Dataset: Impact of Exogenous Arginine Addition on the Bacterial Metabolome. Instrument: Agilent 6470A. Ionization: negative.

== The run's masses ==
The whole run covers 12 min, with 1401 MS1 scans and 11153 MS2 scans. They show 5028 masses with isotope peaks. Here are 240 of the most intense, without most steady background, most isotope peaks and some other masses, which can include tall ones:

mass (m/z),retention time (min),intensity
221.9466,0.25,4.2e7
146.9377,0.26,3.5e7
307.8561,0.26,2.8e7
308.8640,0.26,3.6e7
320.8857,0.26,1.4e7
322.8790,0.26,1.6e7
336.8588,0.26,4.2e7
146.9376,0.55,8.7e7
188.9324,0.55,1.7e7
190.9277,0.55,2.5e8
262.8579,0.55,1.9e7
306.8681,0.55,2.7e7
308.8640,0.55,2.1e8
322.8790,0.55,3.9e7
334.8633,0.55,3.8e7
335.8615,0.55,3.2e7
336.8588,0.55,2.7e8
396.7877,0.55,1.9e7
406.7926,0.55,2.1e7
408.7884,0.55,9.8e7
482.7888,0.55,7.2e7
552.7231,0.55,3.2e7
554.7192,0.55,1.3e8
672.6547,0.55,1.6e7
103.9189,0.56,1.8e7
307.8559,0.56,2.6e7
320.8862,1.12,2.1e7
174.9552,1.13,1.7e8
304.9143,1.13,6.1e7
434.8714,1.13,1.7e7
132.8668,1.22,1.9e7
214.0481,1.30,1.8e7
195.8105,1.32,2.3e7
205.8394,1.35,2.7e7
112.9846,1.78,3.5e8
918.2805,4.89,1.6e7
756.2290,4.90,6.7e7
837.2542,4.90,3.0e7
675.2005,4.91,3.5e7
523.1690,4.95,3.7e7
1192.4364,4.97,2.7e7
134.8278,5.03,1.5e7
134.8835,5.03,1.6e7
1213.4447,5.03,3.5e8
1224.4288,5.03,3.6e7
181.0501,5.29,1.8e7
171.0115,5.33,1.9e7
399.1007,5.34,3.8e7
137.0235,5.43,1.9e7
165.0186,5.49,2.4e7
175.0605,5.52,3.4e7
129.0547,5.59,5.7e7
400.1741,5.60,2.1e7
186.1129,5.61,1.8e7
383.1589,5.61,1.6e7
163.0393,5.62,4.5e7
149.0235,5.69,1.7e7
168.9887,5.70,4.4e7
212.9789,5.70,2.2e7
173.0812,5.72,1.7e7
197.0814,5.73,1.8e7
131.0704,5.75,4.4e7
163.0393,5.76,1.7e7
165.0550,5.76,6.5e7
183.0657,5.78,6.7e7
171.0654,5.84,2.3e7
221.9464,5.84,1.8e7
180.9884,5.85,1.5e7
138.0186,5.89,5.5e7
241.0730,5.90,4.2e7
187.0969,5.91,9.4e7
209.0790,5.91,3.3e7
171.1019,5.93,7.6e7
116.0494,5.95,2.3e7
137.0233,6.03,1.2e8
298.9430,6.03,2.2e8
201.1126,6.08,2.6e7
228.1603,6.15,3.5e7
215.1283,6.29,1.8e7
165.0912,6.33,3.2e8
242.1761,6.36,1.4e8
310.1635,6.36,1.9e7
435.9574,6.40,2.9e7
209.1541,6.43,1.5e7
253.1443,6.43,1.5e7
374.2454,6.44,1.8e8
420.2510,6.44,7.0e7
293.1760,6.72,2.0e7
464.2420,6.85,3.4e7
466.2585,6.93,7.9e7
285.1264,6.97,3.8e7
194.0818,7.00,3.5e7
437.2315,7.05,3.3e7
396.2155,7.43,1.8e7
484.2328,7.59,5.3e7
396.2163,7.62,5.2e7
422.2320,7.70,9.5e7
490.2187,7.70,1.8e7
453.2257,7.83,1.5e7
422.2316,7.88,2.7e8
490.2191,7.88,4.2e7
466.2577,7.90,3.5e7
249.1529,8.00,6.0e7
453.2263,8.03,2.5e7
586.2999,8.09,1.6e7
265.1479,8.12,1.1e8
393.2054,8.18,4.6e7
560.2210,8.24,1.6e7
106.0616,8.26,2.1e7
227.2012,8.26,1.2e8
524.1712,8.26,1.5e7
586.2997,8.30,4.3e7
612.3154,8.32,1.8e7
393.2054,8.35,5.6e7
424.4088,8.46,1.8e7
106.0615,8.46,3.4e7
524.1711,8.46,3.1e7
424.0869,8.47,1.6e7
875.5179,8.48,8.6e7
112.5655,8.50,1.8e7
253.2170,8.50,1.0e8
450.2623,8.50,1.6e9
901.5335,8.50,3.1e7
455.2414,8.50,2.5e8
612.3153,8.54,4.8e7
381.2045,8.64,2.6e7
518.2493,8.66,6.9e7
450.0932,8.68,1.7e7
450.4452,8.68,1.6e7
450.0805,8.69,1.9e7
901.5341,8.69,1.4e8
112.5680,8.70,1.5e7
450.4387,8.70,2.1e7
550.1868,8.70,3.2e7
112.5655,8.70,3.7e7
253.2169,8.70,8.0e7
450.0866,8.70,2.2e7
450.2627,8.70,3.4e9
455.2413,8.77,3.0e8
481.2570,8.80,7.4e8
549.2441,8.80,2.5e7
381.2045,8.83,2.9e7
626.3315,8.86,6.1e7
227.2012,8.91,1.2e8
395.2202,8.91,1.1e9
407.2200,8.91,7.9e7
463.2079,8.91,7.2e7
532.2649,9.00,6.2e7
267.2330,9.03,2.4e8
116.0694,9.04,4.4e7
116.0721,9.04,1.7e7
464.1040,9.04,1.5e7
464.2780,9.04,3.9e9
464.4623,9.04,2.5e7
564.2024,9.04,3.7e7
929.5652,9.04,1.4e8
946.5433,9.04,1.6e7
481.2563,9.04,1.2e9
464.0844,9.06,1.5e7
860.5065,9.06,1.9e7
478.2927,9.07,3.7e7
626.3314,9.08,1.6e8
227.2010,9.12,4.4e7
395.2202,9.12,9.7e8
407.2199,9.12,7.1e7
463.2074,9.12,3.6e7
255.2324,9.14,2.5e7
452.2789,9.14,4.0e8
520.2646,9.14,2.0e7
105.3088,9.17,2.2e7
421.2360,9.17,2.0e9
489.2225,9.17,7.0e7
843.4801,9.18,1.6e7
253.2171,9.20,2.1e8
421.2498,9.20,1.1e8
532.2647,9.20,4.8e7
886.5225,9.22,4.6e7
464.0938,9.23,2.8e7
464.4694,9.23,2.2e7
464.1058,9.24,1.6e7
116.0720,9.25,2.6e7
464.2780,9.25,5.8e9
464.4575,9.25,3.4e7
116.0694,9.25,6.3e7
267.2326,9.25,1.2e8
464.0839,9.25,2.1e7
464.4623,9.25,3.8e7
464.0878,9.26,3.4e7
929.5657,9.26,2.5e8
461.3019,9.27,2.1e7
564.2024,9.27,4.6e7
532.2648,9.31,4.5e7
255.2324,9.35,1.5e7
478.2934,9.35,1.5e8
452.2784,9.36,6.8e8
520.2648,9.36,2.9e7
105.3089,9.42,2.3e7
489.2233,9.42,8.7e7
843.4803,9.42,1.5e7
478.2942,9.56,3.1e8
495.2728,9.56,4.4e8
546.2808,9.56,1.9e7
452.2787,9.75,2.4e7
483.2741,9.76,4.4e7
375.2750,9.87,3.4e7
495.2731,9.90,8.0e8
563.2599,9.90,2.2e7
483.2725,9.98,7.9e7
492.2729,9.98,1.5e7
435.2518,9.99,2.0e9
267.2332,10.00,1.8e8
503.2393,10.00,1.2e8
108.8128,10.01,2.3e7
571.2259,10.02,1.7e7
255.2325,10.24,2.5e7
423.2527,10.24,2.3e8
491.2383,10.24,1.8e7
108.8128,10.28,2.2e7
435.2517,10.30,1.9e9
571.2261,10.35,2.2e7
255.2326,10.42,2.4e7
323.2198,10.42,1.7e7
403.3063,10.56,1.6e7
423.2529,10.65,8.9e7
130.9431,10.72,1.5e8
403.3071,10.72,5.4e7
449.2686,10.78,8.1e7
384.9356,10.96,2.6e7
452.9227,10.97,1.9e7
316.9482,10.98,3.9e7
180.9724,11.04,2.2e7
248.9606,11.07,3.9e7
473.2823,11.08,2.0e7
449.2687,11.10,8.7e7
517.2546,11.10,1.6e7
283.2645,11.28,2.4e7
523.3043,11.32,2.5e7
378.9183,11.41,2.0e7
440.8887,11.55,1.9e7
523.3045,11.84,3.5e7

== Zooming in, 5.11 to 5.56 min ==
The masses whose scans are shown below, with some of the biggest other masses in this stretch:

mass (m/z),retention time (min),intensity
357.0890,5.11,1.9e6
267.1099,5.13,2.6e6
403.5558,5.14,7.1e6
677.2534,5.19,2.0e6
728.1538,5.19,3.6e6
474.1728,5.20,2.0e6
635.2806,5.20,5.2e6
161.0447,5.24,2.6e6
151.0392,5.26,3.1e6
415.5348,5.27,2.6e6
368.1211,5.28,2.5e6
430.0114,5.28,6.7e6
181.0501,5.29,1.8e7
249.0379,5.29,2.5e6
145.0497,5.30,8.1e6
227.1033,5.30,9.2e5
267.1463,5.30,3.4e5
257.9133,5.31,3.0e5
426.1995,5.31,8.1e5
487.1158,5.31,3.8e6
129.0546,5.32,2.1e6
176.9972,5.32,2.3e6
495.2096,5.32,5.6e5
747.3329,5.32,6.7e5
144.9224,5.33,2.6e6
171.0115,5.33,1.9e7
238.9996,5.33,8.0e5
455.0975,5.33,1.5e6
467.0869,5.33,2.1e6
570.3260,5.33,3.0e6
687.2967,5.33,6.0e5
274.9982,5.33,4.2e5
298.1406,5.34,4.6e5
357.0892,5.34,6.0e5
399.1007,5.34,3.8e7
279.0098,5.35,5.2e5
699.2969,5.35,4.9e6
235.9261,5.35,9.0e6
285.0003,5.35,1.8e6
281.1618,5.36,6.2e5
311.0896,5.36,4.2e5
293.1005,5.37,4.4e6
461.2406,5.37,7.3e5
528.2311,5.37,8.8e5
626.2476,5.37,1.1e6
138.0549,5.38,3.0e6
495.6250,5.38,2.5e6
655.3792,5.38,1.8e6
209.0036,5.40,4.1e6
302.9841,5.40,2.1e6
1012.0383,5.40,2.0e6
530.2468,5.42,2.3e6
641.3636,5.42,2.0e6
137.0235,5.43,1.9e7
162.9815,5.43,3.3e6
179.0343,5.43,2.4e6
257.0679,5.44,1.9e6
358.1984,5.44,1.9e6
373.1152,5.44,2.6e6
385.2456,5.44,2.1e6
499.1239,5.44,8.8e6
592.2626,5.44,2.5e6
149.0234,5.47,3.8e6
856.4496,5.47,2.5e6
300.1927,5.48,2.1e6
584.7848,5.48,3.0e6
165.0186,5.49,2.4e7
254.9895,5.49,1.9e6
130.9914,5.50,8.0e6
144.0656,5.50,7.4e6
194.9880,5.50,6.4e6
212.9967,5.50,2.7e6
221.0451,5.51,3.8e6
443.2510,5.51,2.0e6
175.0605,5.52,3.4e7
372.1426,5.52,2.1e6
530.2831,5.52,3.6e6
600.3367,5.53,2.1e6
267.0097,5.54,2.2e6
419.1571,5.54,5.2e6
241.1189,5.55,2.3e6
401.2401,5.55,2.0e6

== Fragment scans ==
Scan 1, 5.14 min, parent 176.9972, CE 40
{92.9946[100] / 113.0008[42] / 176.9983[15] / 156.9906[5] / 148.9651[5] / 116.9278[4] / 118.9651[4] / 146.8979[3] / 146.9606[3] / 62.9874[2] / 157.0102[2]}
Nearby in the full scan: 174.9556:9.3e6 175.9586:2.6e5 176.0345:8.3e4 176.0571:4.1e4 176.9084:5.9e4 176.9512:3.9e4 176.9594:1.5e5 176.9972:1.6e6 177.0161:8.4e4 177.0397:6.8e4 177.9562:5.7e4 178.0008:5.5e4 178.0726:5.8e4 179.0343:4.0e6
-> Composition C4H2F5O2-; not identified further.
Assigned peaks:
92.9946: C3F3- (CH2F2O2 lost)
113.0008: C3HF4- (CHFO2 lost)
156.9906: C4HF4O2- (HF lost)
176.9983: C4H2F5O2- (precursor)

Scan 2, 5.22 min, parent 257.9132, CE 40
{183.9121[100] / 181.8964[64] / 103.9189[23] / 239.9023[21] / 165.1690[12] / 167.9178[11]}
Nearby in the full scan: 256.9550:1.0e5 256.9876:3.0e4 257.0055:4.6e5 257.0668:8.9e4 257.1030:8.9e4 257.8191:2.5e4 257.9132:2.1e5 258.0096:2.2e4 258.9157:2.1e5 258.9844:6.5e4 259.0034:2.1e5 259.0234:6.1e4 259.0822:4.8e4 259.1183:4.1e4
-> Likely inorganic or metal-containing ion.

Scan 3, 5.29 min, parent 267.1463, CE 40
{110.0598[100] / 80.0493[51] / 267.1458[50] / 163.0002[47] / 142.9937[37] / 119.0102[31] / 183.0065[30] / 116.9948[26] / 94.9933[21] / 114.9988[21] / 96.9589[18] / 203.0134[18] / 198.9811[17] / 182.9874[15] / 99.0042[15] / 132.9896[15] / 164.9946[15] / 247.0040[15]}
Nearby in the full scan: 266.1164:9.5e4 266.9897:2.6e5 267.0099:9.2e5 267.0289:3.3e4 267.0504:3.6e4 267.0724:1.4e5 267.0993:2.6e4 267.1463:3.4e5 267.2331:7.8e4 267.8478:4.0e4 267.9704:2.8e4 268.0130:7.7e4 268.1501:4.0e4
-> Tentative formulas, best first: C12H19N4O3-, score 0.09. The spectrum may be mixed.

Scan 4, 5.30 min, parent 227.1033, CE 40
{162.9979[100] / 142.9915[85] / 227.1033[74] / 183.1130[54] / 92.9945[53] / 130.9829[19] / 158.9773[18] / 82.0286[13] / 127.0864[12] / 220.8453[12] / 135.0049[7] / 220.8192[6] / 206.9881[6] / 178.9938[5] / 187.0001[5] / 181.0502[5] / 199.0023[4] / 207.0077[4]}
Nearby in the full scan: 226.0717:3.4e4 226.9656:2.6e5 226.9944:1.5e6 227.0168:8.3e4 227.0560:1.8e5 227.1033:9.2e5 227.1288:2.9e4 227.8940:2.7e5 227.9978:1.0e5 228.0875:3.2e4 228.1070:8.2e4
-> Composition C10H15N2O4-; not identified further. A better scan would help confirm this. Some main peaks are unassigned, so the spectrum may be mixed. The spectrum may be mixed.

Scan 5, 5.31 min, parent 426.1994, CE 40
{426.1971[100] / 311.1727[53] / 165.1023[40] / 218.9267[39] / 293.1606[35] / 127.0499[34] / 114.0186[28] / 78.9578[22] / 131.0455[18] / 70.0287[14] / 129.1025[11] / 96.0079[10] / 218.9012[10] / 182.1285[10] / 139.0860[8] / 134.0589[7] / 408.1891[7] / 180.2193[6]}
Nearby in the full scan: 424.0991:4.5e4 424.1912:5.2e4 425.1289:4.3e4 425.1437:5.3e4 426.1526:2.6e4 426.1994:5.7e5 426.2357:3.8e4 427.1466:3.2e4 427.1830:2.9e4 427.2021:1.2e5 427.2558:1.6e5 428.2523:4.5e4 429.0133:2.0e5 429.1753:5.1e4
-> Losses from the precursor: H2O to 408.1891.

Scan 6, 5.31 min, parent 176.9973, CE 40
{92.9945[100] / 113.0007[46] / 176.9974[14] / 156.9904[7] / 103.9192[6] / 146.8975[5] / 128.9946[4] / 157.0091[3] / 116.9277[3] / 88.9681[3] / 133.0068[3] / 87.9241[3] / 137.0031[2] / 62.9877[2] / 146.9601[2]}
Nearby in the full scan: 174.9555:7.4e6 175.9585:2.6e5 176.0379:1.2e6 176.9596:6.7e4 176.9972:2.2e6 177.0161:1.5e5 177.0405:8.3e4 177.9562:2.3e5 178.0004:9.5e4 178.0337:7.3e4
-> Composition C4H2F5O2-; not identified further.
Assigned peaks:
92.9945: C3F3- (CH2F2O2 lost)
113.0007: C3HF4- (CHFO2 lost)
156.9904: C4HF4O2- (HF lost)
176.9974: C4H2F5O2- (precursor)

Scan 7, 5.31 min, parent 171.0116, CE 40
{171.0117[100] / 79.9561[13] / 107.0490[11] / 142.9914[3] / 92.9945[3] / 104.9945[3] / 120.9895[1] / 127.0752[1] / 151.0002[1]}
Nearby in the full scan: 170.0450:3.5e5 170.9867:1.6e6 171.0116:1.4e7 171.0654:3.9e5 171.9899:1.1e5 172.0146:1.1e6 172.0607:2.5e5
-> Tentatively p-Toluenesulfonic acid, Cc1ccc(S(=O)(=O)O)cc1 (C7H8O3S, [M-H]-). Class: Benzene and substituted derivatives.
Assigned peaks:
107.0490: C7H7O- (O2S lost)
171.0117: C7H7O3S- (precursor)
Chance of each structure for C7H8O3S [M-H]-:
p-Toluenesulfonic acid, Cc1ccc(S(=O)(=O)O)cc1: 0.68
2-Methylbenzenesulfonic acid, Cc1ccccc1S(=O)(=O)O: 0.15
3-methylbenzenesulfonic acid, Cc1cccc(S(=O)(=O)O)c1: 0.07
cyclohepta-1,3,6-triene-1-sulfonic acid, O=S(=O)(O)C1=CC=CCC=C1: 0.03
other: 0.07

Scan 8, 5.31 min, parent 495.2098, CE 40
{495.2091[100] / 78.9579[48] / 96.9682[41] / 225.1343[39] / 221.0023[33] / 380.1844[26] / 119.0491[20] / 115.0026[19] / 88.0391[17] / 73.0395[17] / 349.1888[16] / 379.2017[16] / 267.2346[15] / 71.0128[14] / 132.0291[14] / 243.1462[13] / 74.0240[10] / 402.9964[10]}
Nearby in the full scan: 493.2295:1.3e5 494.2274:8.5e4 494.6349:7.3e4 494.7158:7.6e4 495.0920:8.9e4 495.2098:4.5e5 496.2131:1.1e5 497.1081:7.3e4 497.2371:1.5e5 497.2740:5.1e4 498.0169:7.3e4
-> Likely formula C21H30N4O7 ([M+HCOO]-, ion C22H31N4O9-). Class: Polypeptides. This ion alone may not settle the call.
Assigned peaks:
71.0128: C3H3O2-
73.0395: C2H5N2O-
74.0240: C2H4NO2-
88.0391: C3H6NO2-
115.0026: C4H3O4-
119.0491: C8H7O-
132.0291: C4H6NO4-
221.0023: C5H5N2O8-
243.1462: C10H19N4O3-
495.2091: C22H31N4O9- (precursor)

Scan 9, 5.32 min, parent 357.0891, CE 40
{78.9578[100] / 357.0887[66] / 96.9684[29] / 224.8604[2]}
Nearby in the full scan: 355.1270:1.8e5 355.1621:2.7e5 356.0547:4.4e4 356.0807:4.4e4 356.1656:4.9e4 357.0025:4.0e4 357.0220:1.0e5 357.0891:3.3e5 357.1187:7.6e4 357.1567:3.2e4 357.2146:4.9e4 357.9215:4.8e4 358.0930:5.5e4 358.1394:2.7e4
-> Composition C11H22N2O7PS-; not identified further. Class: Organic phosphoric acids and derivatives.
Assigned peaks:
78.9578: O3P-
96.9684: H2O4P-
357.0887: C11H22N2O7PS- (precursor)

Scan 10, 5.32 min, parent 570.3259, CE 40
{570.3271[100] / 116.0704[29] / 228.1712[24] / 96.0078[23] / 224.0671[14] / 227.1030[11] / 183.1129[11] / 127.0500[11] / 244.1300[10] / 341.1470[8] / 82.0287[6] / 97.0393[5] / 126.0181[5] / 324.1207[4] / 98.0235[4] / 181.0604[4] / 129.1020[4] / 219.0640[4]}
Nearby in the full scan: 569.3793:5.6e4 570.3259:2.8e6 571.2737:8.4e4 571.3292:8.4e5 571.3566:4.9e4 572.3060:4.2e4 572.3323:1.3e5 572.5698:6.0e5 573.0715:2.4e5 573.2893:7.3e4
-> Composition C25H44N7O8-; not identified further. Class: Carboxylic acids and derivatives.
Assigned peaks:
82.0287: C4H4NO-
96.0078: C4H2NO2-
97.0393: C4H5N2O-
98.0235: C4H4NO2-
116.0704: C5H10NO2-
127.0500: C5H7N2O2-
129.1020: C6H13N2O-
181.0604: C8H9N2O3-
183.1129: C9H15N2O2-
228.1712: C11H22N3O2-
324.1207: C14H18N3O6-
341.1470: C14H21N4O6-
570.3271: C25H44N7O8- (precursor)

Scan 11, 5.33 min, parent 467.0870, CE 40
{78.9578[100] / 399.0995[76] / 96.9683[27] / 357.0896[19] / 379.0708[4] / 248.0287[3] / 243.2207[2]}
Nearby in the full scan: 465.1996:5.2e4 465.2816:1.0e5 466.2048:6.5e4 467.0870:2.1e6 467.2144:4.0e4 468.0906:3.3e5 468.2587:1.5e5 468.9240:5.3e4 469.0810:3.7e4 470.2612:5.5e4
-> Likely formula C13H25N2O8PS ([M-H+HCOONa]-, ion C14H25N2NaO10PS-). Class: Carboxylic acids and derivatives. This ion alone may not settle the call.
Assigned peaks:
78.9578: O3P-
96.9683: H2O4P-

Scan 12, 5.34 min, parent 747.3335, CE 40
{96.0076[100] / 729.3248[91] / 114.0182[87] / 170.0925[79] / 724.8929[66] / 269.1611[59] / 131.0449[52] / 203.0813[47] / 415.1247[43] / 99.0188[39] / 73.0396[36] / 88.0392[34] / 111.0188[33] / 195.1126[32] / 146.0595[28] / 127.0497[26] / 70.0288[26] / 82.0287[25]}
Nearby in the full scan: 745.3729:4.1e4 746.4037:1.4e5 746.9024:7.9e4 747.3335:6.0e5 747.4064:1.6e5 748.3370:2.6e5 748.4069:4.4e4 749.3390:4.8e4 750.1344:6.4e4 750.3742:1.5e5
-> Losses from the precursor: H2O to 729.3248. Tentative formulas, best first: C37H51N2O14-, score 0.25.

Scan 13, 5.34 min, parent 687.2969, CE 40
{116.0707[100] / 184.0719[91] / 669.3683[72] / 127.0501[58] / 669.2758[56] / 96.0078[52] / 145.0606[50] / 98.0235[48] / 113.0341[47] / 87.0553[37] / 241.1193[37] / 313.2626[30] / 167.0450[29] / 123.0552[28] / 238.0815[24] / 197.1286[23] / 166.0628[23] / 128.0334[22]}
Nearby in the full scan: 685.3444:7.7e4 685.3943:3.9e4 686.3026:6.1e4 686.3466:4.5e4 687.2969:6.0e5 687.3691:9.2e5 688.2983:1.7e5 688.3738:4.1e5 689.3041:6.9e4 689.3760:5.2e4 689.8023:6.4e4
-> Unassigned. The spectrum may be mixed.

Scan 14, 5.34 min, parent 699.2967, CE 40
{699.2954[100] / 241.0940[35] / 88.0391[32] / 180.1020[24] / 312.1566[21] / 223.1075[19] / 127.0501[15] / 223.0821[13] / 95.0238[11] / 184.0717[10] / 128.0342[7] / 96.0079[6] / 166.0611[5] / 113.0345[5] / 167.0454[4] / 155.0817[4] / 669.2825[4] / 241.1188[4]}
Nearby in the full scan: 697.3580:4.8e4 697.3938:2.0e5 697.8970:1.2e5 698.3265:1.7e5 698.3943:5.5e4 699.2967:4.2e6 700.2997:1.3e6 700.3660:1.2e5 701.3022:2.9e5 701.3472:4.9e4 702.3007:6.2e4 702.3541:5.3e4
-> Losses from the precursor: CH2O to 669.2825.

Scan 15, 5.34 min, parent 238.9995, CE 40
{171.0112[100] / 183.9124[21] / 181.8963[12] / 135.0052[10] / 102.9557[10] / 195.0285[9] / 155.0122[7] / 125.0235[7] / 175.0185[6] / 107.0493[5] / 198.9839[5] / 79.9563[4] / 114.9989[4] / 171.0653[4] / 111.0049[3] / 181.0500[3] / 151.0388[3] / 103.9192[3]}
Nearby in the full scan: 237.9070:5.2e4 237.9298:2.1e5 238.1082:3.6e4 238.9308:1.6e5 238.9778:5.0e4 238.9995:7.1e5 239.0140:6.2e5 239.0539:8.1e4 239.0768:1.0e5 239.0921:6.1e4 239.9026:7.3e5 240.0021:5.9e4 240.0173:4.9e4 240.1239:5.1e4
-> Appears at about the same time as scan 7, and the two masses fit one molecule, C7H8O3S, as [M-H]- there and [M-H+HCOONa]- here. The ion is then C8H8NaO5S-.
Assigned peaks:
107.0493: C7H7O-
125.0235: C6H5O3-
135.0052: C5H4NaO3-
171.0112: C7H7O3S- (CHNaO2 lost)
195.0285: C7H8NaO5- (CS lost)

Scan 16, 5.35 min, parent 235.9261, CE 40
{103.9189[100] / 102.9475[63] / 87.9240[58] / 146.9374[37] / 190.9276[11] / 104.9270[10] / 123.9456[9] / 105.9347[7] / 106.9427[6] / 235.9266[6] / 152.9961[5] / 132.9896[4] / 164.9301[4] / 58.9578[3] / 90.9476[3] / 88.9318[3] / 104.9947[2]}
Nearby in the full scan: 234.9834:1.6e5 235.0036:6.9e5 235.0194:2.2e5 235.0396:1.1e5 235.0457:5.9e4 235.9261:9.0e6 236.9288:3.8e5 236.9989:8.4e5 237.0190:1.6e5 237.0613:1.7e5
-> Likely inorganic or metal-containing ion.

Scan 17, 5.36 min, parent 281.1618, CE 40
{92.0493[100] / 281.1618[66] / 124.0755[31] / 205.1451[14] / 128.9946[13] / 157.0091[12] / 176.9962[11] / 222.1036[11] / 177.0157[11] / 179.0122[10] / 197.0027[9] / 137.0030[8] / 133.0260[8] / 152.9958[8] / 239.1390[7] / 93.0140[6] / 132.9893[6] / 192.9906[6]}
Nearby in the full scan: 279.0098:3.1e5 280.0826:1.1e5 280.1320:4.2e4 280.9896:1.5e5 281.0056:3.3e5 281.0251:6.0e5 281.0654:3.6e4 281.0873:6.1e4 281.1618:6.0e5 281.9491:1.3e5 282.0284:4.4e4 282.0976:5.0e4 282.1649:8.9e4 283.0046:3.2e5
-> Tentative formulas, best first: C13H21N4O3-, score 0.15. The spectrum may be mixed.

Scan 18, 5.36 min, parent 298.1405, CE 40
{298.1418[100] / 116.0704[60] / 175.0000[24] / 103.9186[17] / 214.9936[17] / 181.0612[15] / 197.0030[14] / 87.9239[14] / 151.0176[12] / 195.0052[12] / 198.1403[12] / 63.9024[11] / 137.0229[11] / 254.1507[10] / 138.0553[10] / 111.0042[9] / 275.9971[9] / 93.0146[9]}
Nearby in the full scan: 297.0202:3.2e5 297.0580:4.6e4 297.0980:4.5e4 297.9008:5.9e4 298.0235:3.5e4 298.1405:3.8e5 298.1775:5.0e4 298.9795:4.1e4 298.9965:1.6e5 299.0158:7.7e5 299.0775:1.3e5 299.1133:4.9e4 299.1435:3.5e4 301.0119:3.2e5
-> Losses from the precursor: CO2 to 254.1507.

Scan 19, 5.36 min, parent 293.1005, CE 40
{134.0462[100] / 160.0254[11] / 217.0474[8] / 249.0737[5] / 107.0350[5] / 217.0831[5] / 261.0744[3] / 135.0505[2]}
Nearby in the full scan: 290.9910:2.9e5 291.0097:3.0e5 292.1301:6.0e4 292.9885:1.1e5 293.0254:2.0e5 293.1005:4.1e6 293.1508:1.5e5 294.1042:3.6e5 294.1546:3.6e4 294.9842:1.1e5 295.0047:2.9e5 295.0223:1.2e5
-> Likely formula C11H14N6O4 ([M-H]-, ion C11H13N6O4-). Class: Carboxylic acids and derivatives.
Assigned peaks:
217.0474: C8H5N6O2- (C3H8O2 lost)
217.0831: C9H9N6O- (C2H4O3 lost)
249.0737: C9H9N6O3- (C2H4O lost)
Chance of each structure for C11H14N6O4 [M-H]-:
COC(=O)C(NC(=O)Nc1ncnc2nc[nH]c12)C(C)O (in silico): 0.22
other: 0.78

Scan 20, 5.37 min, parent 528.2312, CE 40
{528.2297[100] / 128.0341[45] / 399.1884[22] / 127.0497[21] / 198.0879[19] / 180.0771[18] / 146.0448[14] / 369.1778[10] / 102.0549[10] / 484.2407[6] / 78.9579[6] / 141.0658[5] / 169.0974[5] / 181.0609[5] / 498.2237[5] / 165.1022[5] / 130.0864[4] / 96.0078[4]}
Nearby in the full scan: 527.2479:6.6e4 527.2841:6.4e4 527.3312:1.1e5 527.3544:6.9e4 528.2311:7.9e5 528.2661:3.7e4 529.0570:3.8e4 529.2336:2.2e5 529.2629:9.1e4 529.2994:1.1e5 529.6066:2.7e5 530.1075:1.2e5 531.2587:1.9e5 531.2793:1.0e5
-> Losses from the precursor: CO2 to 484.2407, C5H7NO3 to 399.1884. Tentative formulas, best first: C20H39N3O11P-, score 0.14.

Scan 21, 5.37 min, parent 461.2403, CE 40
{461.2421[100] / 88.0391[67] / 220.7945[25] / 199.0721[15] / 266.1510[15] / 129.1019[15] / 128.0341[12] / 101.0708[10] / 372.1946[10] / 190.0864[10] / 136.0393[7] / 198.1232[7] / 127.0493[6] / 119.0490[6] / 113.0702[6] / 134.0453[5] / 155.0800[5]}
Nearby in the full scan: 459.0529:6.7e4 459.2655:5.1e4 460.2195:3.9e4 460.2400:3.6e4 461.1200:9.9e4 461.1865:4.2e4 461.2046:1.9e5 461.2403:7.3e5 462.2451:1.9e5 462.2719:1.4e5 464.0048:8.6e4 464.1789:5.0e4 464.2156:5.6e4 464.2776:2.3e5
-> No annotation.

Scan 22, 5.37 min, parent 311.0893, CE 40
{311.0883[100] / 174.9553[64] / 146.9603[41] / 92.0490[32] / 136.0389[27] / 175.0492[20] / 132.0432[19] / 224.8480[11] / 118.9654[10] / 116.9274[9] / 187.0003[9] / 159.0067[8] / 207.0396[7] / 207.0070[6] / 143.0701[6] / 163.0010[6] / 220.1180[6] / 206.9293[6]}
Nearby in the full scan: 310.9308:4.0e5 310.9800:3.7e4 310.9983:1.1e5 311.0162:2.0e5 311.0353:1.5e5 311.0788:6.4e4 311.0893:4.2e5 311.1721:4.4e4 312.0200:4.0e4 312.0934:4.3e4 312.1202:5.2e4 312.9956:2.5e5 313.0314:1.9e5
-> Tentatively Pteroic acid, Nc1nc(O)c2nc(CNc3ccc(C(=O)O)cc3)cnc2n1 (C14H12N6O3, [M-H]-). The spectrum may be mixed.

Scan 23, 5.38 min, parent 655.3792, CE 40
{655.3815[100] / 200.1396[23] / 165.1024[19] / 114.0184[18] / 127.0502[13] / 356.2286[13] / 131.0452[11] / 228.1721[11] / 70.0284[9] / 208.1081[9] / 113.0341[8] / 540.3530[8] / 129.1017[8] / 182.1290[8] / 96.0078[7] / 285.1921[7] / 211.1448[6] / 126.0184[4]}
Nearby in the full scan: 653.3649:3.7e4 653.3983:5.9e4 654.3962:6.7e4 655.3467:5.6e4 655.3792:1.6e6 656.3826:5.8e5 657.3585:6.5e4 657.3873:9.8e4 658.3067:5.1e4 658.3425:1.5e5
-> Tentative formulas, best first: C33H55N2O11-, score 0.30.

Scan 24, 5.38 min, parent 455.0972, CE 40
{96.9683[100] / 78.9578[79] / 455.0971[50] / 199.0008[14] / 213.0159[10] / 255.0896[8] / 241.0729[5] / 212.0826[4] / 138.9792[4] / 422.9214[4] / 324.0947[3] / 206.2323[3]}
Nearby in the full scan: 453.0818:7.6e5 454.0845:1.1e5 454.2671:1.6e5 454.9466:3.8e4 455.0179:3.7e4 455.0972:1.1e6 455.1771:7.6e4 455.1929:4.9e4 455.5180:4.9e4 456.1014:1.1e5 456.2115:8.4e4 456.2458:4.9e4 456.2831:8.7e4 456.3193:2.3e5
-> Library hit: flavin mononucleotide; C17H21N4O9P; [M-H]-; c1c(C)c(C)cc2c1nc1c(=O)[nH]c(=O)nc-1n2CC(O)C(O)C(O)COP(=O)(O)O. Belongs to Nucleosides, nucleotides, and analogues / Flavin nucleotides.
Assigned peaks:
78.9578: O3P- metaphosphate
96.9683: H2O4P- dihydrogen phosphate
138.9792: C2H4O5P-
455.0971: C17H20N4O9P- (precursor)

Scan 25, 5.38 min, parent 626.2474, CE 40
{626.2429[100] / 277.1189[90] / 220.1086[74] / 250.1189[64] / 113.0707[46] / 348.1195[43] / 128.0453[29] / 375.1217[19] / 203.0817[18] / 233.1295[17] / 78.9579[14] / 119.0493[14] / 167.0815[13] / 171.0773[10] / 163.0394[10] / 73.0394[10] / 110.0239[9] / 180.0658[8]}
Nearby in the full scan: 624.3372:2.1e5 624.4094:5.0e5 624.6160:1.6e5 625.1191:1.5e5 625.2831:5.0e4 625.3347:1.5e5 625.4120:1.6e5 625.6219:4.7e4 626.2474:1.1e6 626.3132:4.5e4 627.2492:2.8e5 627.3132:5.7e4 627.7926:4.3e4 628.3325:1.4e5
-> No annotation.

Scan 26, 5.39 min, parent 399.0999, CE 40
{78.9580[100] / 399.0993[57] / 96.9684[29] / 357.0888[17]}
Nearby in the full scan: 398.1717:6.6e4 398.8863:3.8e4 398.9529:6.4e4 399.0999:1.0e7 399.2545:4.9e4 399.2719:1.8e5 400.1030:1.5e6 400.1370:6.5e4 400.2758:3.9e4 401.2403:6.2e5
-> Elutes with scan 11, and together they fit one molecule, C13H25N2O8PS, as [M-H+HCOONa]- there and [M-H]- here. Tentatively S-acetylphosphopantotheine, CC(=O)SCCNC(=O)CCNC(=O)C(O)C(C)(C)COP(=O)(O)O or a related isomer (C13H25N2O8PS, [M-H]-). Class: Carboxylic acids and derivatives.
Assigned peaks:
78.9580: O3P-
96.9684: H2O4P-
357.0888: C11H22N2O7PS- (C2H2O lost)
399.0993: C13H24N2O8PS- (precursor)
Chance of each structure for C13H25N2O8PS [M-H]-:
S-acetylphosphopantotheine, CC(=O)SCCNC(=O)CCNC(=O)C(O)C(C)(C)COP(=O)(O)O: 0.38
other: 0.62

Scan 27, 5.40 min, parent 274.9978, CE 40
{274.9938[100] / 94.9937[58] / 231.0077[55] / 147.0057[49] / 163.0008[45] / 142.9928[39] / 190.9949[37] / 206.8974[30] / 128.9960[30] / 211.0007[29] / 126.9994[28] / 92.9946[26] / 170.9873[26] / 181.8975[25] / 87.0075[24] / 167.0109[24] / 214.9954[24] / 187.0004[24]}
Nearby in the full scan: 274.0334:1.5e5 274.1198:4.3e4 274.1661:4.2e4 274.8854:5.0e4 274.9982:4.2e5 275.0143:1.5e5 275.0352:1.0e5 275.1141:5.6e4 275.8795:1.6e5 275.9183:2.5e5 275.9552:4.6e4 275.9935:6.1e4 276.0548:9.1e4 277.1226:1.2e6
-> Losses from the precursor: CO2 to 231.0077.

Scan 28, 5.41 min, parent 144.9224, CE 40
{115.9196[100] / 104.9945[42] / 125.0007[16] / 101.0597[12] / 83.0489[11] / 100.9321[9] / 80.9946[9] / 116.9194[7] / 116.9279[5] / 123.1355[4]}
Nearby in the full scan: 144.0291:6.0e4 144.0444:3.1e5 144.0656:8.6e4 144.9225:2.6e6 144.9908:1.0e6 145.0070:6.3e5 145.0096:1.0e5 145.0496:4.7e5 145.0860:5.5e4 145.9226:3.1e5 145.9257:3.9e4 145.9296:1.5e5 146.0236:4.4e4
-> Probably not a sample metabolite as such: iron adduct ion, FeC2HO4-.

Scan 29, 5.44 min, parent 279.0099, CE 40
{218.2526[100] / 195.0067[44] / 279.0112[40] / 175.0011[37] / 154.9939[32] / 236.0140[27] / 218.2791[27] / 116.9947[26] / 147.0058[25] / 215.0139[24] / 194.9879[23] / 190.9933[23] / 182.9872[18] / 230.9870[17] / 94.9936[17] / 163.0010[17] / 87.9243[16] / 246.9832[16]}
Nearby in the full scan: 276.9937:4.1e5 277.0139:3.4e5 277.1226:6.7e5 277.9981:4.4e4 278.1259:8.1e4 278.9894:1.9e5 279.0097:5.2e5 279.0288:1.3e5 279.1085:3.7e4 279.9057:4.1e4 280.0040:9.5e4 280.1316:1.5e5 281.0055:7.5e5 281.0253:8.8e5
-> Best ion formula, uncertain: C10H6F3O6-. This ion alone may not settle the call.

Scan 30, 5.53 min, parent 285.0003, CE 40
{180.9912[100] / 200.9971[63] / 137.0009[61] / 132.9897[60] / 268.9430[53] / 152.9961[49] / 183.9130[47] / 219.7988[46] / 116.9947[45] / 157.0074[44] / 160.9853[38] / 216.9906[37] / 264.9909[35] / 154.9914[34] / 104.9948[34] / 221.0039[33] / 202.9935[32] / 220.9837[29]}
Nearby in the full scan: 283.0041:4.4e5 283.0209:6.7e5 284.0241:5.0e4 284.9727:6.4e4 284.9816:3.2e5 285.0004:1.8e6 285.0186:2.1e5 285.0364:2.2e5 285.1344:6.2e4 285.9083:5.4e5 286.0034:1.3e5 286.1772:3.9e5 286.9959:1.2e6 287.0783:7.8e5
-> Composition C7H4F7O4-; not identified further. A better scan would help confirm this.
Assigned peaks:
104.9948: C4F3-
116.9947: C5F3-
132.9897: C5F3O-
157.0074: C5H2F5-
160.9853: C3HF4O3-
220.9837: C6F7O- (CH2O2 + H2O lost)
221.0039: C6H3F6O2- (CHFO2 lost)
264.9909: C7H3F6O4- (HF lost)

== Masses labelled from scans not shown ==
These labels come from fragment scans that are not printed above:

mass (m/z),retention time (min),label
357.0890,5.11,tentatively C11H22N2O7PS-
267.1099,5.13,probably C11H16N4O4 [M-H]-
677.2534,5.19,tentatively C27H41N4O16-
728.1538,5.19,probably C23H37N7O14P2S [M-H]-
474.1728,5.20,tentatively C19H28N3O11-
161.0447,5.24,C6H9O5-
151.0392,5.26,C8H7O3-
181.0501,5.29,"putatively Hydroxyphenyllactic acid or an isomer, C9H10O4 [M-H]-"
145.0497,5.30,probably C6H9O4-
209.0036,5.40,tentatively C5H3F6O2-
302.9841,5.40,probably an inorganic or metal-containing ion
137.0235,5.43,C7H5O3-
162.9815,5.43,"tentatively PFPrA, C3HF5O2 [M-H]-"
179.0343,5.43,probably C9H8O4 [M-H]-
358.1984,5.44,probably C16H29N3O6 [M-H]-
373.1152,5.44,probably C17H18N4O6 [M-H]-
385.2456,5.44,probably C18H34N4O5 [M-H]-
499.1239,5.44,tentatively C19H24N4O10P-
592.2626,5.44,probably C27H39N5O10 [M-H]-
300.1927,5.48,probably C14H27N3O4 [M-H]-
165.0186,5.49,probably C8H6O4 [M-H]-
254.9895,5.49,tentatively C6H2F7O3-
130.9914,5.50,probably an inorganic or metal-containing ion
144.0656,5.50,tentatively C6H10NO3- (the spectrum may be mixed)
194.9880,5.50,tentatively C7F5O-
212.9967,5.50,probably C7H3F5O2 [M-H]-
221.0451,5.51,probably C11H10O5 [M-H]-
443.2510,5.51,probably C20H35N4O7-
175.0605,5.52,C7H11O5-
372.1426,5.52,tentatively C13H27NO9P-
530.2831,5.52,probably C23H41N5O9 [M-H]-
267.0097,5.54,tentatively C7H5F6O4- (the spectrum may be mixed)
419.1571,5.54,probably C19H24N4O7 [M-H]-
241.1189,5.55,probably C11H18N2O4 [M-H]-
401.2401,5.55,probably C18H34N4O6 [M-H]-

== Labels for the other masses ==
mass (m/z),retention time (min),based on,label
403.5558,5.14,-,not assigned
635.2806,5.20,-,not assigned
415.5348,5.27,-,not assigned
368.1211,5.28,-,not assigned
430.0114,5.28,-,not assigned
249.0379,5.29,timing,probably [M-H+HCOONa]- of the molecule that gives 181.0501 (putatively Hydroxyphenyllactic acid or an isomer)
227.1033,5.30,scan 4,probably C10H15N2O4- (the spectrum may be mixed)
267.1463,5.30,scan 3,not assigned
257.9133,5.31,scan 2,probably an inorganic or metal-containing ion
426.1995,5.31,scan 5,not assigned
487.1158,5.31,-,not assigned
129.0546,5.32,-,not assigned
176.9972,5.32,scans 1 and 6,C4H2F5O2-
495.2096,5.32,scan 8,probably C21H30N4O7 [M+HCOO]-
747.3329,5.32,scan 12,not assigned
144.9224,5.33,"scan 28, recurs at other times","probably an iron adduct ion (perhaps background, or a peak's tail)"
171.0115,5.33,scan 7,"tentatively p-Toluenesulfonic acid, C7H8O3S [M-H]-, usually a lab contaminant"
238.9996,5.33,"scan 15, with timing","probably [M-H+HCOONa]- of the molecule that gives 171.0115 (tentatively p-Toluenesulfonic acid), usually a lab contaminant"
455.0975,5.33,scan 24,"putatively flavin mononucleotide, C17H21N4O9P [M-H]-"
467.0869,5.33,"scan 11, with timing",probably [M-H+HCOONa]- of the molecule that gives 399.1007 (tentatively S-acetylphosphopantotheine or an isomer)
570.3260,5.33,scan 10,C25H44N7O8-
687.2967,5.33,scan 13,not assigned
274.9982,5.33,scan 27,not assigned
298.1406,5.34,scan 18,not assigned
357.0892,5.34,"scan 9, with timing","C11H22N2O7PS-, probably an in-source fragment of the molecule that gives 399.1007 (tentatively S-acetylphosphopantotheine or an isomer)"
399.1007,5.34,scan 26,"tentatively S-acetylphosphopantotheine or an isomer, C13H25N2O8PS [M-H]-"
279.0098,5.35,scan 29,tentatively C10H6F3O6-
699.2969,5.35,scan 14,not assigned
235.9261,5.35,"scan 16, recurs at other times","probably an inorganic or metal-containing ion (perhaps background, or a peak's tail)"
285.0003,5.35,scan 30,probably C7H4F7O4-
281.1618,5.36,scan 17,not assigned
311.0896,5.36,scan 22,"tentatively Pteroic acid, C14H12N6O3 [M-H]- (the spectrum may be mixed)"
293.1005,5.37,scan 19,probably C11H14N6O4 [M-H]-
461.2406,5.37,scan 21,not assigned
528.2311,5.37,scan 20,not assigned
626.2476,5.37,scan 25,not assigned
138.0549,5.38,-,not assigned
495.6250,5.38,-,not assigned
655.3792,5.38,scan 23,not assigned
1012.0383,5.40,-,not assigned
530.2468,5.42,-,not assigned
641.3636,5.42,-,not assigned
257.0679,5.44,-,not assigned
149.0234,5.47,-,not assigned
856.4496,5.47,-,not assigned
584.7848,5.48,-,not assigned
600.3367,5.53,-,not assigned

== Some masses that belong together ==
- At 5.29 min, 2 masses probably come from one molecule, putatively Hydroxyphenyllactic acid or an isomer (C9H10O4): 181.0501 [M-H]- and 249.0379 [M-H+HCOONa]-.
- At 5.33 min, 2 masses probably come from one molecule, tentatively p-Toluenesulfonic acid (C7H8O3S), usually a lab contaminant: 171.0115 [M-H]- and 238.9996 [M-H+HCOONa]-.
- At 5.34 min, 3 masses probably come from one molecule, tentatively S-acetylphosphopantotheine or an isomer (C13H25N2O8PS): 399.1007 [M-H]-, 467.0869 [M-H+HCOONa]- and 357.0892 fragment.